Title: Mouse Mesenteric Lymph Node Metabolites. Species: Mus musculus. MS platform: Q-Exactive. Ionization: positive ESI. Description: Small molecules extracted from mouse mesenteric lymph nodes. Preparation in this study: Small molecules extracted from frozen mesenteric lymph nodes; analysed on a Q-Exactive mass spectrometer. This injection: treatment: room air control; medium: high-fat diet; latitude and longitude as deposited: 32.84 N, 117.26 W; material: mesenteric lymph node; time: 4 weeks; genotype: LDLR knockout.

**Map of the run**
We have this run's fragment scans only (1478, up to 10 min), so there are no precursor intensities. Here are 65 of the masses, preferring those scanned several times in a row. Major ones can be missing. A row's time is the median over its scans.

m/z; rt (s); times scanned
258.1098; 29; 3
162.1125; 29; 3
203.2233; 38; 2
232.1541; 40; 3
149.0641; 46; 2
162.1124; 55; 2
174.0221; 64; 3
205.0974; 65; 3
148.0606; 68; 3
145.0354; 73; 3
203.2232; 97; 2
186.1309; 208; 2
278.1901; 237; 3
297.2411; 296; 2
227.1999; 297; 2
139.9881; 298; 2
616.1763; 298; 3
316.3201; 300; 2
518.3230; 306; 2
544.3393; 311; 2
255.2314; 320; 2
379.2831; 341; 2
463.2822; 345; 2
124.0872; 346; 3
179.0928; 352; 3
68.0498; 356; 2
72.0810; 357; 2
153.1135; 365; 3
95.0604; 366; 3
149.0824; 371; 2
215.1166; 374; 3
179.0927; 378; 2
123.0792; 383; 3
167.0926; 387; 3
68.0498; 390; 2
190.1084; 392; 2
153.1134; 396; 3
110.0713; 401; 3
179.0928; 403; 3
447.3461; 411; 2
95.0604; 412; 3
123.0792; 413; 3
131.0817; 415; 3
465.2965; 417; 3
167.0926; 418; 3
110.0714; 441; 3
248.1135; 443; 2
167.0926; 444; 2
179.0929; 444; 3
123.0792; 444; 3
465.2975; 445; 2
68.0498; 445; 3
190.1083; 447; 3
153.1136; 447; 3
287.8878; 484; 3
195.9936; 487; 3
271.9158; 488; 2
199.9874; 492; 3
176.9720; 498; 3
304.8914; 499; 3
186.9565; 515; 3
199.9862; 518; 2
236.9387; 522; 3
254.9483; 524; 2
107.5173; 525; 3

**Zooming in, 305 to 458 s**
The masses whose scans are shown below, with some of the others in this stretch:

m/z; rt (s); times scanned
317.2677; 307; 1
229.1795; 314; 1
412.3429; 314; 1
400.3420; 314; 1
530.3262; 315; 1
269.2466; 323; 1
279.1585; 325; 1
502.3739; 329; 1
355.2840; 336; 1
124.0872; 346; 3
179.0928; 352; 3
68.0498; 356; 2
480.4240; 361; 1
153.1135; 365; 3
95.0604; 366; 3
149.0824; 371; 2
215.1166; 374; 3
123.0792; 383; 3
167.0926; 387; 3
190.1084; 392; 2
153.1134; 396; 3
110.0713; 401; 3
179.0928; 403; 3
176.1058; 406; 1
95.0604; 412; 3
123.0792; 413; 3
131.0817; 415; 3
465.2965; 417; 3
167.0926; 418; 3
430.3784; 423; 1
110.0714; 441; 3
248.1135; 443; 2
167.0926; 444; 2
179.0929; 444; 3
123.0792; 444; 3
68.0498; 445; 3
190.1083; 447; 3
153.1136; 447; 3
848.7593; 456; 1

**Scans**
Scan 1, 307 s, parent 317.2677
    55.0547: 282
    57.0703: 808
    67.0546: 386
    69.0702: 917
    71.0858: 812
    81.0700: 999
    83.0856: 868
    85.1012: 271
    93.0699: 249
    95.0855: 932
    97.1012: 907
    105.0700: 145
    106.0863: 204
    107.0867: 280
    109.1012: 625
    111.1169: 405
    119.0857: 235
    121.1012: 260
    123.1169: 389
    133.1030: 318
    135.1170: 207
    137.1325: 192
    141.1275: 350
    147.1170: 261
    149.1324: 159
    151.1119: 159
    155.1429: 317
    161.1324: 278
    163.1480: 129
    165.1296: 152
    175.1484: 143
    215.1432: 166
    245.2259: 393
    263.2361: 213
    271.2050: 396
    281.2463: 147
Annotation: The ion is C18H37O4+.
Fragment ions:
- 55.0547 C4H7+
- 57.0703 C4H9+
- 67.0546 C5H7+
- 69.0702 C5H9+
- 71.0858 C5H11+
- 81.0700 C6H9+
- 83.0856 C6H11+
- 85.1012 C6H13+
- 93.0699 C7H9+
- 95.0855 C7H11+
- 97.1012 C7H13+
- 105.0700 C8H9+
- 107.0867 C8H11+
- 109.1012 C8H13+
- 111.1169 C8H15+
- 119.0857 C9H11+
- 121.1012 C9H13+
- 123.1169 C9H15+
- 135.1170 C10H15+
- 137.1325 C10H17+
- 141.1275 C9H17O+
- 147.1170 C11H15+
- 149.1324 C11H17+
- 151.1119 C10H15O+
- 155.1429 C10H19O+
- 161.1324 C12H17+
- 163.1480 C12H19+
- 245.2259 C18H29+
- 263.2361 C18H31O+ (3 H2O lost)
- 281.2463 C18H33O2+ (2 H2O lost)

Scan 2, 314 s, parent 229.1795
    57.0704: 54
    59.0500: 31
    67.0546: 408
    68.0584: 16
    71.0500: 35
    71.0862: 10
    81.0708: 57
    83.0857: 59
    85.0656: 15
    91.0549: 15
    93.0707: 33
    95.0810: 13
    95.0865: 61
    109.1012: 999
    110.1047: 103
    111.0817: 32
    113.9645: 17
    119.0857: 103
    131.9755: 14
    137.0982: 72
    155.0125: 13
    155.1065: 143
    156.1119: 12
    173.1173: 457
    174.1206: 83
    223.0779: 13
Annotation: C13H25O3+; most likely C13H24O3 as [M+H]+. No structure assigned.
Fragment ions:
- 57.0704 C4H9+
- 67.0546 C5H7+
- 81.0708 C6H9+
- 83.0857 C6H11+
- 95.0865 C7H11+
- 109.1012 C8H13+
- 119.0857 C9H11+
- 155.1065 C9H15O2+ (C4H10O lost)
- 173.1173 C9H17O3+ (C4H8 lost)
Ranked candidates for C13H24O3 [M+H]+:
- butyl 8-oxononanoate, CCCCOC(=O)CCCCCCC(C)=O: 11%
- 5-(butoxymethyl)-3-butyloxolan-2-one, CCCCOCC1CC(CCCC)C(=O)O1: 3%
- other: 86%

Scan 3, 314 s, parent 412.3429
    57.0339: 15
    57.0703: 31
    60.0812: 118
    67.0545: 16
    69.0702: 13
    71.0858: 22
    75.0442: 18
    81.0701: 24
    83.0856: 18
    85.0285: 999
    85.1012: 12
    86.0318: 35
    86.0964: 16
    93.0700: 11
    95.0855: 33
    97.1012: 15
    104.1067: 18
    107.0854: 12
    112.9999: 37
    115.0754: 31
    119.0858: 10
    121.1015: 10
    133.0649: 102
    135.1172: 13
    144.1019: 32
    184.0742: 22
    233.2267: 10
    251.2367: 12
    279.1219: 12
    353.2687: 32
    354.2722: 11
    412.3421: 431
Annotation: Level 3: CAR 17:1 | C24H45NO4 | [M+H]+. Double-bond position and branching are not determined.
Fragment ions:
- 60.0812 C3H10N+
- 85.0285 C4H5O2+
- 133.0649 C9H9O+
- 412.3421 C24H46NO4+ precursor

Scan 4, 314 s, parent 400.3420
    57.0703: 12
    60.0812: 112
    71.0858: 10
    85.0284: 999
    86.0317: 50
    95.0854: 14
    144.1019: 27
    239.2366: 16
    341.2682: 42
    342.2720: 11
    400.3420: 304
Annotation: The ion is C23H46NO4+. Likely class: Fatty Acyls.
Fragment ions:
- 60.0812 C3H10N+
- 85.0284 C4H5O2+
- 341.2682 C20H37O4+ (C3H9N lost)
- 400.3420 C23H46NO4+ precursor

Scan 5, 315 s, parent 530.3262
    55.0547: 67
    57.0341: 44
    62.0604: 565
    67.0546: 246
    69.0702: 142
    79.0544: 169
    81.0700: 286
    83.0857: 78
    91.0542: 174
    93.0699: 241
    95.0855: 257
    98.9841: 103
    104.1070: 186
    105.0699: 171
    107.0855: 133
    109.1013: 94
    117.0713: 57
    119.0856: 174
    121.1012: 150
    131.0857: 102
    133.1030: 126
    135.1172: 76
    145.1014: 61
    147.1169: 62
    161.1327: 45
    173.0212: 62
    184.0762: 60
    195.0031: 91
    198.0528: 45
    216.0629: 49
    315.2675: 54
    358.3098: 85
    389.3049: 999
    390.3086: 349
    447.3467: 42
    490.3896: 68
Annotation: Ion formula probably C27H49NO7P+. Likely class: Glycerophospholipids.
Fragment ions:
- 55.0547 C4H7+
- 57.0341 C3H5O+
- 62.0604 C2H8NO+
- 67.0546 C5H7+
- 69.0702 C5H9+
- 79.0544 C6H7+
- 81.0700 C6H9+
- 83.0857 C6H11+
- 91.0542 C7H7+
- 93.0699 C7H9+
- 95.0855 C7H11+
- 98.9841 H4O4P+
- 104.1070 C5H14NO+
- 105.0699 C8H9+
- 107.0855 C8H11+
- 109.1013 C8H13+
- 119.0856 C9H11+
- 121.1012 C9H13+
- 131.0857 C10H11+
- 135.1172 C10H15+
- 145.1014 C11H13+
- 147.1169 C11H15+
- 161.1327 C12H17+
- 173.0212 C3H10O6P+
- 184.0762 C12H10NO+
- 198.0528 C5H13NO5P+
- 216.0629 C5H15NO6P+
- 315.2675 C22H35O+
- 358.3098 C24H40NO+
- 389.3049 C25H41O3+

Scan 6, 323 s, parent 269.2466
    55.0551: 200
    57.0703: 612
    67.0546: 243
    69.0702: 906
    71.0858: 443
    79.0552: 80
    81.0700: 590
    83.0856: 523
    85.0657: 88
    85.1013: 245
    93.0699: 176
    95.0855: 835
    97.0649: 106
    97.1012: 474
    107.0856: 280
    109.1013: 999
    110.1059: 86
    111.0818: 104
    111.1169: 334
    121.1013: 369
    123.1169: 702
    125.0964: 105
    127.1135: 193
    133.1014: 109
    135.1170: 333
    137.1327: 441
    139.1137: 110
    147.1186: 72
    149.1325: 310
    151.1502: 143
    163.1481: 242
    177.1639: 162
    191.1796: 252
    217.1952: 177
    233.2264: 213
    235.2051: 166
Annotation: The ion is C17H33O2+.
Fragment ions:
- 55.0551 C4H7+
- 57.0703 C4H9+
- 67.0546 C5H7+
- 69.0702 C5H9+
- 71.0858 C5H11+
- 79.0552 C6H7+
- 81.0700 C6H9+
- 83.0856 C6H11+
- 85.0657 C5H9O+
- 85.1013 C6H13+
- 93.0699 C7H9+
- 95.0855 C7H11+
- 97.0649 C6H9O+
- 97.1012 C7H13+
- 107.0856 C8H11+
- 109.1013 C8H13+
- 111.0818 C7H11O+
- 111.1169 C8H15+
- 121.1013 C9H13+
- 123.1169 C9H15+
- 125.0964 C8H13O+
- 133.1014 C10H13+
- 135.1170 C10H15+
- 137.1327 C10H17+
- 191.1796 C14H23+
- 217.1952 C16H25+
- 233.2264 C17H29+ (2 H2O lost)
- 235.2051 C16H27O+

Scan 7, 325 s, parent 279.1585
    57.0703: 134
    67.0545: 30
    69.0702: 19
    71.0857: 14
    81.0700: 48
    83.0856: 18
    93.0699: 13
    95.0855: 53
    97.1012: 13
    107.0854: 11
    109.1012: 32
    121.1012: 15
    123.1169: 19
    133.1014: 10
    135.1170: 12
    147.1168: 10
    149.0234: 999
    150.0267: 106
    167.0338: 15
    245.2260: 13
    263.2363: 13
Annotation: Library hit: Dibutyl phthalate; C16H22O4; [M+H]+; CCCCOC(=O)c1ccccc1C(=O)OCCCC. Ambiguous: Diisobutyl phthalate (CC(C)COC(=O)c1ccccc1C(=O)OCC(C)C) fits too.
Fragment ions:
- 57.0703 C4H9+
- 67.0545 C5H7+
- 69.0702 C5H9+
- 81.0700 C6H9+
- 95.0855 C7H11+
- 109.1012 C8H13+
- 121.1012 C9H13+
- 123.1169 C9H15+
- 133.1014 C10H13+
- 135.1170 C10H15+
- 149.0234 C8H5O3+
- 167.0338 C8H7O4+

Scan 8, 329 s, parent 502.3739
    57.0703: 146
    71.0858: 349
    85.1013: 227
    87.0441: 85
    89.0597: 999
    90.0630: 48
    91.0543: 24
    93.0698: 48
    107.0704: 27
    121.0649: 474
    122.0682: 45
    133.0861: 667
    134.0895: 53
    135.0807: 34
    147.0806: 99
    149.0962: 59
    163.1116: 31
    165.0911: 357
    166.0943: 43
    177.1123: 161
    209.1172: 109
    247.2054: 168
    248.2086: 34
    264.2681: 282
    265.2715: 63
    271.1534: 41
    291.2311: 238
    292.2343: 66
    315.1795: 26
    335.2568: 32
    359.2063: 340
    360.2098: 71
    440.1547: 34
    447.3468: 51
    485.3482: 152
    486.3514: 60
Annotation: The ion is C27H52NO7+. Likely class: Benzene and substituted derivatives.
Fragment ions:
- 57.0703 C4H9+
- 71.0858 C5H11+
- 85.1013 C6H13+
- 87.0441 C4H7O2+
- 93.0698 C7H9+
- 121.0649 C8H9O+
- 147.0806 C10H11O+
- 149.0962 C10H13O+
- 165.0911 C10H13O2+
- 209.1172 C12H17O3+
- 247.2054 C17H27O+
- 264.2681 C18H34N+
- 271.1534 C14H23O5+
- 359.2063 C18H31O7+
- 485.3482 C27H49O7+ (NH3 lost)

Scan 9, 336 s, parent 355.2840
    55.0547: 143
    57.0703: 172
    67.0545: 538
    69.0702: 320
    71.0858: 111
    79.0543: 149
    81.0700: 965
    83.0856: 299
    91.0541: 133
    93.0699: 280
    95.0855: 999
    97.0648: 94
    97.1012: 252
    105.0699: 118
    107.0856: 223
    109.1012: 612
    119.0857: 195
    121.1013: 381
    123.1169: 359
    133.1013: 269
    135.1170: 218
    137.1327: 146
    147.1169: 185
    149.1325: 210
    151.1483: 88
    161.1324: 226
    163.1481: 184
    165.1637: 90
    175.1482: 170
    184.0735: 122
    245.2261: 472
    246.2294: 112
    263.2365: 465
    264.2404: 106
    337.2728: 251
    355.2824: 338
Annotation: C21H39O4+; most likely C21H38O4 as [M+H]+. No structure assigned.
Fragment ions:
- 55.0547 C4H7+
- 57.0703 C4H9+
- 67.0545 C5H7+
- 69.0702 C5H9+
- 71.0858 C5H11+
- 79.0543 C6H7+
- 81.0700 C6H9+
- 83.0856 C6H11+
- 91.0541 C7H7+
- 93.0699 C7H9+
- 95.0855 C7H11+
- 97.0648 C6H9O+
- 97.1012 C7H13+
- 105.0699 C8H9+
- 107.0856 C8H11+
- 109.1012 C8H13+
- 119.0857 C9H11+
- 121.1013 C9H13+
- 123.1169 C9H15+
- 133.1013 C10H13+
- 135.1170 C10H15+
- 137.1327 C10H17+
- 147.1169 C11H15+
- 149.1325 C11H17+
- 151.1483 C11H19+
- 161.1324 C12H17+
- 163.1481 C12H19+
- 165.1637 C12H21+
- 175.1482 C13H19+
- 245.2261 C18H29+
- 263.2365 C18H31O+ (C3H8O3 lost)
- 337.2728 C21H37O3+ (H2O lost)
- 355.2824 C21H39O4+ precursor

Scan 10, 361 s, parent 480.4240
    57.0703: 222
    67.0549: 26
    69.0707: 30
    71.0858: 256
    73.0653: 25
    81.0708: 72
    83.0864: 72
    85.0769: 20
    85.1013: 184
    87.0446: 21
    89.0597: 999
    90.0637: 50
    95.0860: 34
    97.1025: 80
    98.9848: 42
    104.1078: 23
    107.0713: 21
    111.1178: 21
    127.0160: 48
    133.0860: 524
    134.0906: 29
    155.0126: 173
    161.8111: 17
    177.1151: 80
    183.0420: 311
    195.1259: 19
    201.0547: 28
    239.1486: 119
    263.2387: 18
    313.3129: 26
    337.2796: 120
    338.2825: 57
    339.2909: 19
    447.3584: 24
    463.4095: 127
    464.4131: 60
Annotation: C26H58NO6+; most likely C26H54O6 as [M+NH4]+. No structure assigned.
Fragment ions:
- 57.0703 C4H9+
- 71.0858 C5H11+
- 81.0708 C6H9+
- 83.0864 C6H11+
- 85.1013 C6H13+
- 97.1025 C7H13+
- 239.1486 C10H23O6+
Ranked candidates for C26H54O6 [M+NH4]+:
- 2-[2-[2-[2-(2-hexadecoxyethoxy)ethoxy]ethoxy]ethoxy]ethanol, CCCCCCCCCCCCCCCCOCCOCCOCCOCCOCCO: 48%
- other: 52%

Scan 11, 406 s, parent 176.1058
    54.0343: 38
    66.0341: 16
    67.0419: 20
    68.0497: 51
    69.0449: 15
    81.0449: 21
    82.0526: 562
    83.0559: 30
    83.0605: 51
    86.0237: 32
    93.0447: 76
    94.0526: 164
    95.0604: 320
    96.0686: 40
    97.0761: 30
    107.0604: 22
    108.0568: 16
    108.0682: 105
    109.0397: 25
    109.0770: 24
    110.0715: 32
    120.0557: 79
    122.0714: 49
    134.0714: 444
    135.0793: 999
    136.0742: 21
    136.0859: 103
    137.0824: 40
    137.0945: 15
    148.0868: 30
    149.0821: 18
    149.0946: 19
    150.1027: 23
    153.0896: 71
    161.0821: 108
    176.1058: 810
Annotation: The ion is C9H15NNaO+. This ion alone may not settle the call.
Fragment ions:
- 68.0497 C4H6N+
- 176.1058 C9H15NNaO+ precursor

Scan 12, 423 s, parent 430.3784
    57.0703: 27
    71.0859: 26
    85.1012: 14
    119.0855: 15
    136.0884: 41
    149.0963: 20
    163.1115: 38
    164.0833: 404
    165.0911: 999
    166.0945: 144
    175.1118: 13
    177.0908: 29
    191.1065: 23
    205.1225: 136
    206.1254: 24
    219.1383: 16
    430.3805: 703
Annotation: Tentative: alpha-Tocopherol (C29H50O2, [M]+), Cc1c(C)c2c(c(C)c1O)CCC(C)(CCCC(C)CCCC(C)CCCC(C)C)O2, or a close isomer. The spectrum does not place double bonds or branches.
Fragment ions:
- 163.1115 C11H15O+
- 165.0911 C10H13O2+
- 205.1225 C13H17O2+
- 219.1383 C14H19O2+
- 430.3805 C29H50O2+ precursor

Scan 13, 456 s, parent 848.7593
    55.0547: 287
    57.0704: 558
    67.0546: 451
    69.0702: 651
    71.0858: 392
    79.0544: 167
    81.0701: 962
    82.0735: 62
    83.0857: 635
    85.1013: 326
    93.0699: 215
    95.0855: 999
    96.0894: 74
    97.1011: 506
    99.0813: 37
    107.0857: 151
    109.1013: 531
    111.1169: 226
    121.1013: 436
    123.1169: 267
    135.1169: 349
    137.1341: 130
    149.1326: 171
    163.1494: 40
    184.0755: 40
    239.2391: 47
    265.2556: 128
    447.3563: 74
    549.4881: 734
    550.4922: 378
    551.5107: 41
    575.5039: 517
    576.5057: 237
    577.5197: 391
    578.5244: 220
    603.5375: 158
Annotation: Ion formula probably C53H100NO6+.

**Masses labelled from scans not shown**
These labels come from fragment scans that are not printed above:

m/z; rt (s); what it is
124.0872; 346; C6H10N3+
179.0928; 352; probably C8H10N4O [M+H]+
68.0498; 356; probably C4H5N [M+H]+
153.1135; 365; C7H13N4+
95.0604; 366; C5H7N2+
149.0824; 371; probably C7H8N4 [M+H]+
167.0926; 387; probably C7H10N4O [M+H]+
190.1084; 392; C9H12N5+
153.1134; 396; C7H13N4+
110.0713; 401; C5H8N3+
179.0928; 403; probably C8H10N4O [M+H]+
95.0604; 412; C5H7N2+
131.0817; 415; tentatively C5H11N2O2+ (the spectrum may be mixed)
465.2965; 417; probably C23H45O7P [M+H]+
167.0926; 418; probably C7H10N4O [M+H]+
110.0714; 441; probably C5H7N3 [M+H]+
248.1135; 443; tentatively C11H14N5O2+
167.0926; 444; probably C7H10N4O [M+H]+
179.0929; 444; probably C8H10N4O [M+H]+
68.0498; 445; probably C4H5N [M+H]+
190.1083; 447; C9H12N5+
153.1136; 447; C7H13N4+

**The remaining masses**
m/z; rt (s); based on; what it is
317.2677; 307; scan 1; C18H37O4+
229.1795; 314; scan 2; probably C13H24O3 [M+H]+
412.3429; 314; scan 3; CAR 17:1, C24H45NO4 [M+H]+
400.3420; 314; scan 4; C23H46NO4+
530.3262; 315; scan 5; tentatively C27H49NO7P+
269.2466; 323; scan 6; C17H33O2+
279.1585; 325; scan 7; putatively Dibutyl phthalate or an isomer, C16H22O4 [M+H]+, usually a lab contaminant
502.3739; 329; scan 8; C27H52NO7+
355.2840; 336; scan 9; probably C21H38O4 [M+H]+
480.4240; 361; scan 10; probably C26H54O6 [M+NH4]+
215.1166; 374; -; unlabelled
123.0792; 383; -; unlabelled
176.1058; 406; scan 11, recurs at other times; probably C9H15NNaO+ (perhaps background, or a peak's tail)
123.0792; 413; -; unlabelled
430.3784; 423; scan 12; tentatively alpha-Tocopherol or an isomer, C29H50O2 [M]+
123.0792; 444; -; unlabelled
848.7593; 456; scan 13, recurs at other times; perhaps an isotope peak of C53H100NO6+ (perhaps background, or a peak's tail)